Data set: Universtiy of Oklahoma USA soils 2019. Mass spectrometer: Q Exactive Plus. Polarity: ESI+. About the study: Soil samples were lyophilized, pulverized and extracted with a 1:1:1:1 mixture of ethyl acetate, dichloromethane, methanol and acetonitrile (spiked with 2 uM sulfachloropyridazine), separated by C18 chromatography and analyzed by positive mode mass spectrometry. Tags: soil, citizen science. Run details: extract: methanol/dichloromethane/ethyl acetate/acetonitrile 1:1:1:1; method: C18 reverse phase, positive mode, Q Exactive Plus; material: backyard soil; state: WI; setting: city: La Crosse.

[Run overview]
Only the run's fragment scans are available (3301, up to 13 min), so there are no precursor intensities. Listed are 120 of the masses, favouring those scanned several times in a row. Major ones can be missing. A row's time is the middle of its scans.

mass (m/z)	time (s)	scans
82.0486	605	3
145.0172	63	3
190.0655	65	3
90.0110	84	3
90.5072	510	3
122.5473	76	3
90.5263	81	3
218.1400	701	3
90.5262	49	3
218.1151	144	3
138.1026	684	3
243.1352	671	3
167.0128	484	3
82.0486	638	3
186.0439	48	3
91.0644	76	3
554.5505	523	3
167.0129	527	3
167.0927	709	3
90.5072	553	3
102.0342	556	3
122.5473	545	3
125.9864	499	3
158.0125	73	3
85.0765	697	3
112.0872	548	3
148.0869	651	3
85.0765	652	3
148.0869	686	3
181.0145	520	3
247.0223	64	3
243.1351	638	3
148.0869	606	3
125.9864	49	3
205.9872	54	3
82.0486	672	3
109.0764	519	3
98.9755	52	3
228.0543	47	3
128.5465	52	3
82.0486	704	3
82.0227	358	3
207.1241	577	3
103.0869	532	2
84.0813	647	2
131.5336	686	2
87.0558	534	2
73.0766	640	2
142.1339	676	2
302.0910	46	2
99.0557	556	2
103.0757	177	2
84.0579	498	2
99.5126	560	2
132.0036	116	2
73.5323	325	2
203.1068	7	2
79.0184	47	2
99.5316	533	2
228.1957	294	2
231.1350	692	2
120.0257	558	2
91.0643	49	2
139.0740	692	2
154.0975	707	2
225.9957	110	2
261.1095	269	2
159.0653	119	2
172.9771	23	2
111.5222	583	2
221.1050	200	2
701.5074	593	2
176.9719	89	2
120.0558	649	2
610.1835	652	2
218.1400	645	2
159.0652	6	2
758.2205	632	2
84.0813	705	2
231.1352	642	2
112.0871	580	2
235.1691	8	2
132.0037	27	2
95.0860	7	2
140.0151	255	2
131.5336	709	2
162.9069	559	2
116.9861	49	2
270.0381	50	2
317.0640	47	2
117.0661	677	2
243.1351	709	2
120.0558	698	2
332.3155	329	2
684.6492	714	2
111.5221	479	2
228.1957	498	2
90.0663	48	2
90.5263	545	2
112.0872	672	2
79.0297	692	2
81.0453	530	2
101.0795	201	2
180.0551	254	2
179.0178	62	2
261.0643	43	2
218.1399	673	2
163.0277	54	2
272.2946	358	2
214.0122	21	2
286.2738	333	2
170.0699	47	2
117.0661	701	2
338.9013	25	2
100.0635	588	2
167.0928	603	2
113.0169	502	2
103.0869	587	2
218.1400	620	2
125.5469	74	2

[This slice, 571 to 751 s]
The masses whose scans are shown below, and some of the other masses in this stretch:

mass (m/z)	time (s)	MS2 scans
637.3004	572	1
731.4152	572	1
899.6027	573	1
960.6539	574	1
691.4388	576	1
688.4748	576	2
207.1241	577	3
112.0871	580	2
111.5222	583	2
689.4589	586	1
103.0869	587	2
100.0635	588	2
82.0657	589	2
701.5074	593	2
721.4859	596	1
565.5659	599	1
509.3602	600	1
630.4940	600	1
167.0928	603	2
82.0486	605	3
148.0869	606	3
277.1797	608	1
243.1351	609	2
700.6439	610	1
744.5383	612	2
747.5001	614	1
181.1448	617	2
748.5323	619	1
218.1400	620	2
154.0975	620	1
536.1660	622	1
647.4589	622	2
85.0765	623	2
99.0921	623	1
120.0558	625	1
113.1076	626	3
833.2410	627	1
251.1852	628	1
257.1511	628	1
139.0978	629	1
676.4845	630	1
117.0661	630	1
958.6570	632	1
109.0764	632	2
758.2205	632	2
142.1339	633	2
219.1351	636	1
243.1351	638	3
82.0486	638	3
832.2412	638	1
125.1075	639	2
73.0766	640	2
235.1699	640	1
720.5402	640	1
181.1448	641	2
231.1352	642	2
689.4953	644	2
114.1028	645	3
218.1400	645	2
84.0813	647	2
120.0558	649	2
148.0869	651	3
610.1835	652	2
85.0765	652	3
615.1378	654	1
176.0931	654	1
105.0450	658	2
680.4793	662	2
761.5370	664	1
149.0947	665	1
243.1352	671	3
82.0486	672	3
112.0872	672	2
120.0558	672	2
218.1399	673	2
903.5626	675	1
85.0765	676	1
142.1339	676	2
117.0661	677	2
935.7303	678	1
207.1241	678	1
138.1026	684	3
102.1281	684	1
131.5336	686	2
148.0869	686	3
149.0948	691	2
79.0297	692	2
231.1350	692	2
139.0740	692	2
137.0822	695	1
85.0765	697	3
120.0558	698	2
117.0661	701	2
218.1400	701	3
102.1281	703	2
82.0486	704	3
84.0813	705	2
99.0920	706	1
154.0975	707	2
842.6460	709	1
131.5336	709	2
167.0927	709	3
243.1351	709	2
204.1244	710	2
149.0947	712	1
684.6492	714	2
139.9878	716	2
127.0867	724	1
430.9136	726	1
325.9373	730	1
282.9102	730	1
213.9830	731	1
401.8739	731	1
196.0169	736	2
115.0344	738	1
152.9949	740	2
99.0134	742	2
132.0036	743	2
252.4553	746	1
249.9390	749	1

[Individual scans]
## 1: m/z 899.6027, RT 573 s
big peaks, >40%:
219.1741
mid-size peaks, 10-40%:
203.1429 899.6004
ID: Tentative composition C56H83O9+. Another ion of the same compound would help confirm this. Estimated probability 0.85.
Assigned peaks: 899.6004: C56H83O9+ precursor | 219.1741: C15H23O+ | 203.1429: C14H19O+

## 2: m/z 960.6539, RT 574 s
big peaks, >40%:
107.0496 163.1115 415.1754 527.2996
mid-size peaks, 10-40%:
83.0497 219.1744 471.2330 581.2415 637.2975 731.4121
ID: Low-mass fragments fit 107.0496 C7H7O+, 83.0497 C5H7O+. No confident formula. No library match.

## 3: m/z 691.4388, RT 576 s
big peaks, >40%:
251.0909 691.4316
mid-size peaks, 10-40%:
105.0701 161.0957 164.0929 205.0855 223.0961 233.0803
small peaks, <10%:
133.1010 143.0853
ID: Low-mass fragments fit 143.0853 C11H11+, 133.1010 C10H13+, 105.0701 C8H9+. No confident formula. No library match.

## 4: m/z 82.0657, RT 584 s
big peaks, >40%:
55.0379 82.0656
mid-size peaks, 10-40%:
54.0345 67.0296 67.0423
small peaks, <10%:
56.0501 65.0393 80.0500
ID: Likely formula C5H7N ([M+H]+, ion C5H8N+).

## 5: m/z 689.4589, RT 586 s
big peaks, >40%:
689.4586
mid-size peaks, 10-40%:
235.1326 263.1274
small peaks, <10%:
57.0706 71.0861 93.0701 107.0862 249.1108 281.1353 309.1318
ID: Low-mass fragments fit 107.0862 C8H11+, 93.0701 C7H9+, 71.0861 C5H11+, 57.0706 C4H9+. Formula candidates: C38H66NaO9+, score 0.25. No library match.

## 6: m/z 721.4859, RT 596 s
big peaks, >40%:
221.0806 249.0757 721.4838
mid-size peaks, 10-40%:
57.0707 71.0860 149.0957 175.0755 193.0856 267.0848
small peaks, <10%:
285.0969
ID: Low-mass fragments fit 71.0860 C5H11+, 57.0707 C4H9+. No confident formula. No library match.

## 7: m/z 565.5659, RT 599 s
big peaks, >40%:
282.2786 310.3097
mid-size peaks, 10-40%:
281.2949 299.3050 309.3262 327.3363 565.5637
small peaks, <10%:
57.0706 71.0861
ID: Likely N-[2-(hexadecanoylamino)ethyl]octadecanamide, CCCCCCCCCCCCCCCCCC(=O)NCCNC(=O)CCCCCCCCCCCCCCC or a close isomer (C36H72N2O2, [M+H]+). Estimated probability 0.73.
Assigned peaks: 565.5637: C36H73N2O2+ precursor | 327.3363: C20H43N2O+ | 310.3097: C20H40NO+ | 309.3262: C20H41N2+ | 299.3050: C18H39N2O+ | 282.2786: C18H36NO+ | 281.2949: C18H37N2+ | 57.0706: C4H9+

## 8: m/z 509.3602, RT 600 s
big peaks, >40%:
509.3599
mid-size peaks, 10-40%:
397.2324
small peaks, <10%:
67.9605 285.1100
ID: Tentative composition C31H50NaO4+. Another ion of the same compound would help confirm this.

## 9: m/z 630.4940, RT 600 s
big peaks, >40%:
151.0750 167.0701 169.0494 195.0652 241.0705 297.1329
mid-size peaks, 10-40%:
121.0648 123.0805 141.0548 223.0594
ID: Likely formula C35H64O8 ([M+NH4]+, ion C35H68NO8+). Estimated probability 0.79.
Assigned peaks: 297.1329: C15H21O6+ | 241.0705: C11H13O6+ | 223.0594: C11H11O5+ | 195.0652: C10H11O4+ | 169.0494: C8H9O4+ | 167.0701: C9H11O3+ | 151.0750: C9H11O2+ | 141.0548: C7H9O3+ | 123.0805: C8H11O+ | 121.0648: C8H9O+

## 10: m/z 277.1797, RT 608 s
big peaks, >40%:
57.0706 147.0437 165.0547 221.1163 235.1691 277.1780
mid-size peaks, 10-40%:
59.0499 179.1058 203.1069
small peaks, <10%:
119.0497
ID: Mass differences fit C2H2O to 235.1691, C4H8 to 221.1163. Formula candidates: C17H25O3+, score 0.84. If C17H25O3+: fragment formulas: 235.1691 C15H23O2+, 203.1069 C13H15O2+, 165.0547 C9H9O3+, 147.0437 C9H7O2+, 119.0497 C8H7O+, 59.0499 C3H7O+, 57.0706 C4H9+. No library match.

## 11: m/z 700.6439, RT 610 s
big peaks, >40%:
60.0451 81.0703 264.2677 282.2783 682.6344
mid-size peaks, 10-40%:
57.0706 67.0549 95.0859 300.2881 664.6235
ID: Likely formula C42H85NO6 ([M+H]+, ion C42H86NO6+). Estimated probability 0.90. Likely class: Sphingolipids.
Assigned peaks: 682.6344: C42H84NO5+ loss of H2O | 664.6235: C42H82NO4+ loss of 2 H2O | 282.2783: C18H36NO+ | 264.2677: C18H34N+ | 95.0859: C7H11+ | 81.0703: C6H9+ | 67.0549: C5H7+ | 60.0451: C2H6NO+ | 57.0706: C4H9+

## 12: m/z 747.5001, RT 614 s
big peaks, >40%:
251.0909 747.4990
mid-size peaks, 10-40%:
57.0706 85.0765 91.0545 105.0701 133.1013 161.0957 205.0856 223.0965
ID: Low-mass fragments fit 133.1013 C10H13+, 105.0701 C8H9+, 91.0545 C7H7+, 85.0765 C4H9N2+, 57.0706 C4H9+. No confident formula. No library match.

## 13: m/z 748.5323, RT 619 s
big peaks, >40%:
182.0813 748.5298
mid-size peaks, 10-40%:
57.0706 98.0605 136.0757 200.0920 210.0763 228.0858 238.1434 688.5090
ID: Low-mass fragments fit 98.0605 C5H8NO+, 57.0706 C4H9+. No confident formula. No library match.

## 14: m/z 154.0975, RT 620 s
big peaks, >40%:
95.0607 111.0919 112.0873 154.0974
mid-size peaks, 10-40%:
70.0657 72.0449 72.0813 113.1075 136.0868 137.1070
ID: Likely formula C7H11N3O ([M+H]+, ion C7H12N3O+). Estimated probability 0.88.
Candidates for C7H11N3O [M+H]+, with the chance of each: N-Acetylhistamine, CC(=O)NCCc1c[nH]cn1, p=0.37 | not listed, p=0.63
Assigned peaks: 154.0974: C7H12N3O+ precursor | 136.0868: C7H10N3+ loss of H2O | 112.0873: C5H10N3+ loss of C2H2O | 111.0919: C6H11N2+ loss of HNCO | 95.0607: C5H7N2+ loss of C2H5NO | 72.0813: C4H10N+ loss of C3H2N2O | 72.0449: C3H6NO+ loss of C4H6N2 | 70.0657: C4H8N+ loss of C3H4N2O

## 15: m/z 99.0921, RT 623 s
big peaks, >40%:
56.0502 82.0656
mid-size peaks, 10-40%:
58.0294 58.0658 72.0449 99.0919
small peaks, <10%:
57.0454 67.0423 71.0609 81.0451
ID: Ion formula C5H11N2+; adduct and structure open. Estimated probability 0.99.
Assigned peaks: 99.0919: C5H11N2+ precursor | 82.0656: C5H8N+ loss of NH3 | 58.0658: C3H8N+ loss of C2H3N | 57.0454: C2H5N2+ loss of C3H6 | 56.0502: C3H6N+ loss of C2H5N

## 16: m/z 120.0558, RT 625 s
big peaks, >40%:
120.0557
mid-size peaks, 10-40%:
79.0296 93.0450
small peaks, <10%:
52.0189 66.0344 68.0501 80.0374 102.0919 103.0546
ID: Ion formula C6H6N3+; adduct and structure open. Estimated probability 1.00.
Assigned peaks: 120.0557: C6H6N3+ precursor | 93.0450: C5H5N2+ loss of HCN | 80.0374: C4H4N2+• | 79.0296: C4H3N2+ loss of C2H3N | 66.0344: C4H4N+ loss of C2H2N2 | 52.0189: C3H2N+ loss of C3H4N2

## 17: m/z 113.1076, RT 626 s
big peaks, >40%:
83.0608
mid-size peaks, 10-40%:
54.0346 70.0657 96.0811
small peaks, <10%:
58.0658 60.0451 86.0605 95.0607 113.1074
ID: Likely formula C6H12N2 ([M+H]+, ion C6H13N2+). Estimated probability 0.96.
Assigned peaks: 113.1074: C6H13N2+ precursor | 96.0811: C6H10N+ loss of NH3 | 83.0608: C4H7N2+ loss of C2H6 | 70.0657: C4H8N+ loss of C2H5N | 54.0346: C3H4N+ loss of C3H9N

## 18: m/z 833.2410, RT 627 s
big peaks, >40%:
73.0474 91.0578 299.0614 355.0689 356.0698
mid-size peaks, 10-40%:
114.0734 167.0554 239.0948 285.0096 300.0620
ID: Likely siloxane background ion. Estimated probability 0.95.

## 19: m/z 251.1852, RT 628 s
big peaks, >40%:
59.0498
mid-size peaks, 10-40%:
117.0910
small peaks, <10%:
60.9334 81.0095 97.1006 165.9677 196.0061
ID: Ion formula C12H27O5+; adduct and structure open. Estimated probability 0.96.
Candidates for C12H26O5 [M+H]+, with the chance of each: Tetrapropylene glycol, CC(O)COC(C)COC(C)COC(C)CO, p=0.12 | not listed, p=0.88
Assigned peaks: 117.0910: C6H13O2+ | 97.1006: C7H13+ | 59.0498: C3H7O+

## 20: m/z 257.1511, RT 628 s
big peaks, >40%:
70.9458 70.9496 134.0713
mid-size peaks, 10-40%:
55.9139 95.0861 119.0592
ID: Tentative composition C13H17N6+. Another ion of the same compound would help confirm this.

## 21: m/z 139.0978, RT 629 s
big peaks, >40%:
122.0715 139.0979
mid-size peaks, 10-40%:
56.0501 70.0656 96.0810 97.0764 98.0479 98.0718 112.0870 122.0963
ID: Ion formula C6H11N4+; adduct and structure open. Estimated probability 1.00.
Assigned peaks: 139.0979: C6H11N4+ precursor | 122.0715: C6H8N3+ loss of NH3 | 112.0870: C5H10N3+ loss of HCN | 98.0718: C4H8N3+ loss of C2H3N | 97.0764: C5H9N2+ loss of CH2N2 | 70.0656: C4H8N+ loss of C2H3N3 | 56.0501: C3H6N+ loss of C3H5N3

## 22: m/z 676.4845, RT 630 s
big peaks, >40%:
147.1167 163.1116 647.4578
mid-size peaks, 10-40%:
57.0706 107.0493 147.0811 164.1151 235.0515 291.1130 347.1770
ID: Low-mass fragments fit 147.1167 C11H15+, 57.0706 C4H9+. No confident formula. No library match.

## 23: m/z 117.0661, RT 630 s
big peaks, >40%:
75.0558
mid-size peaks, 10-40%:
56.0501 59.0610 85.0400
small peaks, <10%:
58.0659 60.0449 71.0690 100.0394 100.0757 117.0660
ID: Likely formula C4H8N2O2 ([M+H]+, ion C4H9N2O2+). Estimated probability 0.91.
Candidates for C4H8N2O2 [M+H]+, with the chance of each: CC(=O)NNC(C)=O, p=0.13 | N-Acetylglycinamide, CC(=O)NCC(N)=O, p=0.04 | not listed, p=0.83
Assigned peaks: 117.0660: C4H9N2O2+ precursor | 100.0394: C4H6NO2+ loss of NH3 | 85.0400: C3H5N2O+ loss of CH4O | 75.0558: C2H7N2O+ loss of C2H2O | 60.0449: C2H6NO+ loss of C2H3NO | 59.0610: C2H7N2+ loss of C2H2O2 | 58.0659: C3H8N+ loss of CHNO2 | 56.0501: C3H6N+ loss of CH3NO2

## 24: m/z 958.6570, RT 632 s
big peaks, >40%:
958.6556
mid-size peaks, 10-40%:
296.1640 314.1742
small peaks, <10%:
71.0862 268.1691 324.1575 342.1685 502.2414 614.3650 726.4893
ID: Low-mass fragments fit 71.0862 C5H11+. No confident formula. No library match.

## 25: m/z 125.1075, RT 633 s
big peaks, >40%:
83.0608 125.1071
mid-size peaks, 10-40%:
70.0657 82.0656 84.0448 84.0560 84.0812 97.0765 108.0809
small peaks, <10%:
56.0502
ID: Ion formula C7H13N2+; adduct and structure open. Estimated probability 0.98.
Assigned peaks: 125.1071: C7H13N2+ precursor | 108.0809: C7H10N+ loss of NH3 | 97.0765: C5H9N2+ loss of C2H4 | 84.0812: C5H10N+ loss of C2H3N | 83.0608: C4H7N2+ loss of C3H6 | 82.0656: C5H8N+ loss of C2H5N | 70.0657: C4H8N+ loss of C3H5N | 56.0502: C3H6N+ loss of C4H7N

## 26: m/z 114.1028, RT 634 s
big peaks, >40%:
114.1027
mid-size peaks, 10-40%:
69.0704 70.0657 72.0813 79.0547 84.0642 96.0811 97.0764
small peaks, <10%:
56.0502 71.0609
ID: Ion formula C5H12N3+; adduct and structure open. Estimated probability 0.99.
Assigned peaks: 114.1027: C5H12N3+ precursor | 97.0764: C5H9N2+ loss of NH3 | 72.0813: C4H10N+ loss of CH2N2 | 71.0609: C3H7N2+ loss of C2H5N | 70.0657: C4H8N+ loss of CH4N2 | 56.0502: C3H6N+ loss of C2H6N2

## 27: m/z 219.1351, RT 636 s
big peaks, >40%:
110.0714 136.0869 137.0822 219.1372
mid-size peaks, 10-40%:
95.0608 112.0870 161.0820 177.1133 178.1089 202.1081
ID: Tentative composition C10H15N6+. Estimated probability 0.74.
Assigned peaks: 219.1372: C10H15N6+ precursor | 202.1081: C10H12N5+ loss of NH3 | 178.1089: C8H12N5+ loss of C2H3N | 161.0820: C8H9N4+ loss of C2H6N2 | 137.0822: C6H9N4+ loss of C4H6N2 | 136.0869: C7H10N3+ loss of C3H5N3 | 112.0870: C5H10N3+ | 110.0714: C5H8N3+ | 95.0608: C5H7N2+

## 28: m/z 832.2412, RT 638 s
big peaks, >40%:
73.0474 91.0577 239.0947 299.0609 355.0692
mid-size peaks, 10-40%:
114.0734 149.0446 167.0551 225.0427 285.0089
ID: Likely siloxane background ion. Estimated probability 0.95.

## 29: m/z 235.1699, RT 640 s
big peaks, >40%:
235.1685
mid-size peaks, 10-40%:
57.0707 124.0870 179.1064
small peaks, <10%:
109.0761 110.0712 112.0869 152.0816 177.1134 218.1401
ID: [M+H]+ of C15H22O2, probably 3,5-Ditert-butyl-4-hydroxybenzaldehyde, CC(C)(C)c1cc(C=O)cc(C(C)(C)C)c1O. Estimated probability 0.74.
Candidates for C15H22O2 [M+H]+, with the chance of each: 3,5-Ditert-butyl-4-hydroxybenzaldehyde, CC(C)(C)c1cc(C=O)cc(C(C)(C)C)c1O, p=0.74 | 3,5-Di-tert-butylsalicylaldehyde, CC(C)(C)c1cc(C=O)c(O)c(C(C)(C)C)c1, p=0.08 | not listed, p=0.18
Assigned peaks: 235.1685: C15H23O2+ precursor | 179.1064: C11H15O2+ loss of C4H8 | 57.0707: C4H9+

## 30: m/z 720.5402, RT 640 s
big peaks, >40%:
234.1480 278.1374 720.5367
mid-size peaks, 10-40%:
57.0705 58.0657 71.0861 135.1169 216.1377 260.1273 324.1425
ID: Low-mass fragments fit 135.1169 C10H15+, 71.0861 C5H11+, 58.0657 C3H8N+, 57.0705 C4H9+. No confident formula. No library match.

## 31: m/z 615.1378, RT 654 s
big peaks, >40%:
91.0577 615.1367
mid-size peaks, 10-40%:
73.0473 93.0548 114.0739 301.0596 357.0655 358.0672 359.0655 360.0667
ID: Low-mass fragments fit 93.0548 C3H9O3+. No confident formula. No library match.

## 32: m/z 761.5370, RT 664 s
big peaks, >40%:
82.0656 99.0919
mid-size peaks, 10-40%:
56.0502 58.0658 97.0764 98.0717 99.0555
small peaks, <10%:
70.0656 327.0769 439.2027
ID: Low-mass fragments fit 99.0919 C5H11N2+, 99.0555 C4H7N2O+, 97.0764 C5H9N2+, 82.0656 C5H8N+, 70.0656 C4H8N+, 58.0658 C3H8N+, 56.0502 C3H6N+. No confident formula. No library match.

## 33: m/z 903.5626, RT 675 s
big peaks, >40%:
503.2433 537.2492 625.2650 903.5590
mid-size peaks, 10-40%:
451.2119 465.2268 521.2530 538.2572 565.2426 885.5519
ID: Tentatively C=Cc1c(C)c2cc3nc(c4c5nc(cc6[nH]c(cc1[nH]2)c(C)c6CC)C(C)=C5C(=O)OC4(O)C(=O)OC)C(CCC(=O)OCC=C(C)CCCC(C)CCCC(C)CCCC(C)C)C3C or a related isomer (C55H74N4O7, [M+H]+). Estimated probability 0.59.
Assigned peaks: 903.5590: C55H75N4O7+ precursor | 885.5519: C55H73N4O6+ loss of H2O | 625.2650: C35H37N4O7+ | 565.2426: C33H33N4O5+ | 537.2492: C32H33N4O4+

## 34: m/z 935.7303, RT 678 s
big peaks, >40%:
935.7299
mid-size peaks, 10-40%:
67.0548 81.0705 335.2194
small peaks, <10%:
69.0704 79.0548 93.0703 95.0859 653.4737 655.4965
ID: Tentative composition C57H100NaO8+.
Assigned peaks: 935.7299: C57H100NaO8+ precursor | 655.4965: C41H67O6+ | 653.4737: C39H66NaO6+ | 335.2194: C18H32NaO4+ | 95.0859: C7H11+ | 93.0703: C7H9+ | 81.0705: C6H9+ | 79.0548: C6H7+ | 69.0704: C5H9+ | 67.0548: C5H7+

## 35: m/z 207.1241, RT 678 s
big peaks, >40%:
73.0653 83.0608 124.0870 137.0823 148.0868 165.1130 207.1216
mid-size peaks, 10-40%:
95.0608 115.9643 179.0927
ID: Mass differences fit C2H4 to 179.0927, C2H2O to 165.1130. Low-mass fragments fit 148.0868 C8H10N3+, 124.0870 C6H10N3+, 95.0608 C5H7N2+, 83.0608 C4H7N2+, 73.0653 C4H9O+. Formula candidates: C10H15N4O+, score 0.44. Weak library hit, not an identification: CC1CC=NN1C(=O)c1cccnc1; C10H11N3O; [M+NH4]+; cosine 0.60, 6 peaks.

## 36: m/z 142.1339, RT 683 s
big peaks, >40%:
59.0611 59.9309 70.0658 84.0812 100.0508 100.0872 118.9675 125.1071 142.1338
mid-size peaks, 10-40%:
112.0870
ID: Ion formula C7H16N3+; adduct and structure open. Estimated probability 0.96.
Assigned peaks: 142.1338: C7H16N3+ precursor | 125.1071: C7H13N2+ loss of NH3 | 112.0870: C5H10N3+ loss of C2H6 | 100.0872: C4H10N3+ loss of C3H6 | 84.0812: C5H10N+ loss of C2H6N2 | 70.0658: C4H8N+ loss of C3H8N2 | 59.0611: C2H7N2+ loss of C5H9N

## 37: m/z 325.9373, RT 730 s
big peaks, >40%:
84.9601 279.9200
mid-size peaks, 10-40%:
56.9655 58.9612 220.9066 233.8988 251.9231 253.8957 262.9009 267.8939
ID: Likely inorganic or metal-containing ion. Estimated probability 0.80.

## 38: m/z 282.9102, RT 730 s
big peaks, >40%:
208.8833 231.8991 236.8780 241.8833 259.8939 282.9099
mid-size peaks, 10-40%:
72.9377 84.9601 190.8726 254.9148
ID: Likely inorganic or metal-containing ion. Estimated probability 0.80.

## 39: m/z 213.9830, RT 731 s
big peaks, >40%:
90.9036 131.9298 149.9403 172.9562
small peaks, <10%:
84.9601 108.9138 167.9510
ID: Likely inorganic or metal-containing ion. Estimated probability 0.80.

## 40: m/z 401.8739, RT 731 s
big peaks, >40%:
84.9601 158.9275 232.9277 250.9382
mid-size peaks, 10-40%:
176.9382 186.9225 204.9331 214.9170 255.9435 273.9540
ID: Likely inorganic or metal-containing ion. Estimated probability 0.80.

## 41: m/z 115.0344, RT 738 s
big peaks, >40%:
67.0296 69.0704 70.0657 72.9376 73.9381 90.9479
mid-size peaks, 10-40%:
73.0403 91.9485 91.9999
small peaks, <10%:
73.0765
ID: Low-mass fragments fit 67.0296 C3H3N2+. No confident formula. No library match.

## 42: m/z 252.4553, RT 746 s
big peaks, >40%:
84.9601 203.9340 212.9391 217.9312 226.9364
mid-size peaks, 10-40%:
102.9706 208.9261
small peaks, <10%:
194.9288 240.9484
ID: Likely inorganic or metal-containing ion. Estimated probability 0.80.

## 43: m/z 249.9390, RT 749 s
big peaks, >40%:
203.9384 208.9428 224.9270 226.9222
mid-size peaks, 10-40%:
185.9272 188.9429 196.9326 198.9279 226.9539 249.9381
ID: Likely inorganic or metal-containing ion. Estimated probability 0.80.

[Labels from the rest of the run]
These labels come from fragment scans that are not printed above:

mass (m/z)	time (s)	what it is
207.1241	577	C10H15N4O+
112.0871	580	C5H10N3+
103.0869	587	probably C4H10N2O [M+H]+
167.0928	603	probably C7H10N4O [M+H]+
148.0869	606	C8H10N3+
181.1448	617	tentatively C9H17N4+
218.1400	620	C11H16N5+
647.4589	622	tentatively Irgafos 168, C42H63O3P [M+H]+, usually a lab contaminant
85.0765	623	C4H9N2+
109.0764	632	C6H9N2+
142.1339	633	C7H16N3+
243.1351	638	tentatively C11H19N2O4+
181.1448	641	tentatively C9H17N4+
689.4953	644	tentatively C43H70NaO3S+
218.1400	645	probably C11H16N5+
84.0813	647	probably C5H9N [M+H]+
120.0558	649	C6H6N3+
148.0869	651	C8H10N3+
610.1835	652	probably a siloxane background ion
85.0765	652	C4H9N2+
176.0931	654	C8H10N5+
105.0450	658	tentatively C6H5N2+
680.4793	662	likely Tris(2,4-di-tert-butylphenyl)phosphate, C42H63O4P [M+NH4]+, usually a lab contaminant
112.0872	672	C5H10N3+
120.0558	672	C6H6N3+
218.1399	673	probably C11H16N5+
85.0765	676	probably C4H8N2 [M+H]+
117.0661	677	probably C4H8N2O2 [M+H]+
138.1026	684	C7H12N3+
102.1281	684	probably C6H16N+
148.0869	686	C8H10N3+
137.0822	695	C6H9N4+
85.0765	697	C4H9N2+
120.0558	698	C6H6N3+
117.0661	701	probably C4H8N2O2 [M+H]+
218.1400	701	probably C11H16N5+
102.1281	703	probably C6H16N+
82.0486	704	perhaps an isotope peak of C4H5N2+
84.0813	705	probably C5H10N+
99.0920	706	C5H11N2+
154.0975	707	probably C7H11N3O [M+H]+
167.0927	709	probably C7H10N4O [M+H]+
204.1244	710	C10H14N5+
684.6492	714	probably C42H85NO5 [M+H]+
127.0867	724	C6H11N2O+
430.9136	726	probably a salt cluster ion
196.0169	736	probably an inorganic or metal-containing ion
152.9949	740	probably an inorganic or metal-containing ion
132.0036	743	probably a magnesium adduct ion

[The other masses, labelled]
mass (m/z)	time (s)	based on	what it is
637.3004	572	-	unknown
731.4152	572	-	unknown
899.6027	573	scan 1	tentatively C56H83O9+
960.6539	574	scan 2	unknown
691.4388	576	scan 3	unknown
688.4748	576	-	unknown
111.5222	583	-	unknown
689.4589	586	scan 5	unknown
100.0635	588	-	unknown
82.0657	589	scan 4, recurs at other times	probably C5H7N [M+H]+ (perhaps background, or a peak's tail)
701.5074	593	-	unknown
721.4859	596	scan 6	unknown
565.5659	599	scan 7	likely N-[2-(hexadecanoylamino)ethyl]octadecanamide or an isomer, C36H72N2O2 [M+H]+, usually a lab contaminant
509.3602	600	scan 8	tentatively C31H50NaO4+
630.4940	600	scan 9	probably C35H64O8 [M+NH4]+
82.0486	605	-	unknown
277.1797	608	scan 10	unknown
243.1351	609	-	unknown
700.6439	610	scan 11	probably C42H85NO6 [M+H]+
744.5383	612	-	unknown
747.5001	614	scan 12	unknown
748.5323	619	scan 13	unknown
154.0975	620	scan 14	probably C7H11N3O [M+H]+
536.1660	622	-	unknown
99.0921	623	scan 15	C5H11N2+
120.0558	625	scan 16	C6H6N3+
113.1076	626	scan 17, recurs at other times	probably C6H12N2 [M+H]+ (perhaps background, or a peak's tail)
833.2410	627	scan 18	probably a siloxane background ion
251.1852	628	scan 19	C12H27O5+
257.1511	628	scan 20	tentatively C13H17N6+
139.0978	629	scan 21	C6H11N4+
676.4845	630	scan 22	unknown
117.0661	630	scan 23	probably C4H8N2O2 [M+H]+
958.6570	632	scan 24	unknown
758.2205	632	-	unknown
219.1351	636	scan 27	tentatively C10H15N6+
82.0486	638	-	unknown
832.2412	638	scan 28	probably a siloxane background ion
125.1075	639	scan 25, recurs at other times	C7H13N2+ (perhaps background, or a peak's tail)
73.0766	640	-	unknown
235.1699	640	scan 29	likely 3,5-Ditert-butyl-4-hydroxybenzaldehyde, C15H22O2 [M+H]+, usually a lab contaminant
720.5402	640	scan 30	unknown
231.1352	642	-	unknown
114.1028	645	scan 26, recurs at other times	C5H12N3+ (perhaps background, or a peak's tail)
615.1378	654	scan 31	unknown
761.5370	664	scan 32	unknown
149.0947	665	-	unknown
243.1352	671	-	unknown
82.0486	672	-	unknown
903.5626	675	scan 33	tentatively C=Cc1c(C)c2cc3nc(c4c5nc(cc6[nH]c(cc1[nH]2)c(C)c6CC)C(C)=C5C(=O)OC4(O)C(=O)OC)C(CCC(=O)OCC=C(C)CCCC(C)CCCC(C)CCCC(C)C)C3C or an isomer, C55H74N4O7 [M+H]+
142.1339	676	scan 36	C7H16N3+
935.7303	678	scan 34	tentatively C57H100NaO8+
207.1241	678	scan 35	unknown
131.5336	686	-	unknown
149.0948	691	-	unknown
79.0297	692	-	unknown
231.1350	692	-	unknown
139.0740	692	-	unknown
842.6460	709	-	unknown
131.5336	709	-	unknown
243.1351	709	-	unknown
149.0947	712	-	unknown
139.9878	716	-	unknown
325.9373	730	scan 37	probably an inorganic or metal-containing ion
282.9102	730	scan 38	probably an inorganic or metal-containing ion
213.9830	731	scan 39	probably an inorganic or metal-containing ion
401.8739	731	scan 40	probably an inorganic or metal-containing ion
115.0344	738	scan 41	unknown
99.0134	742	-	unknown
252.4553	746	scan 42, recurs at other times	probably an inorganic or metal-containing ion (perhaps background, or a peak's tail)
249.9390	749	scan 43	probably an inorganic or metal-containing ion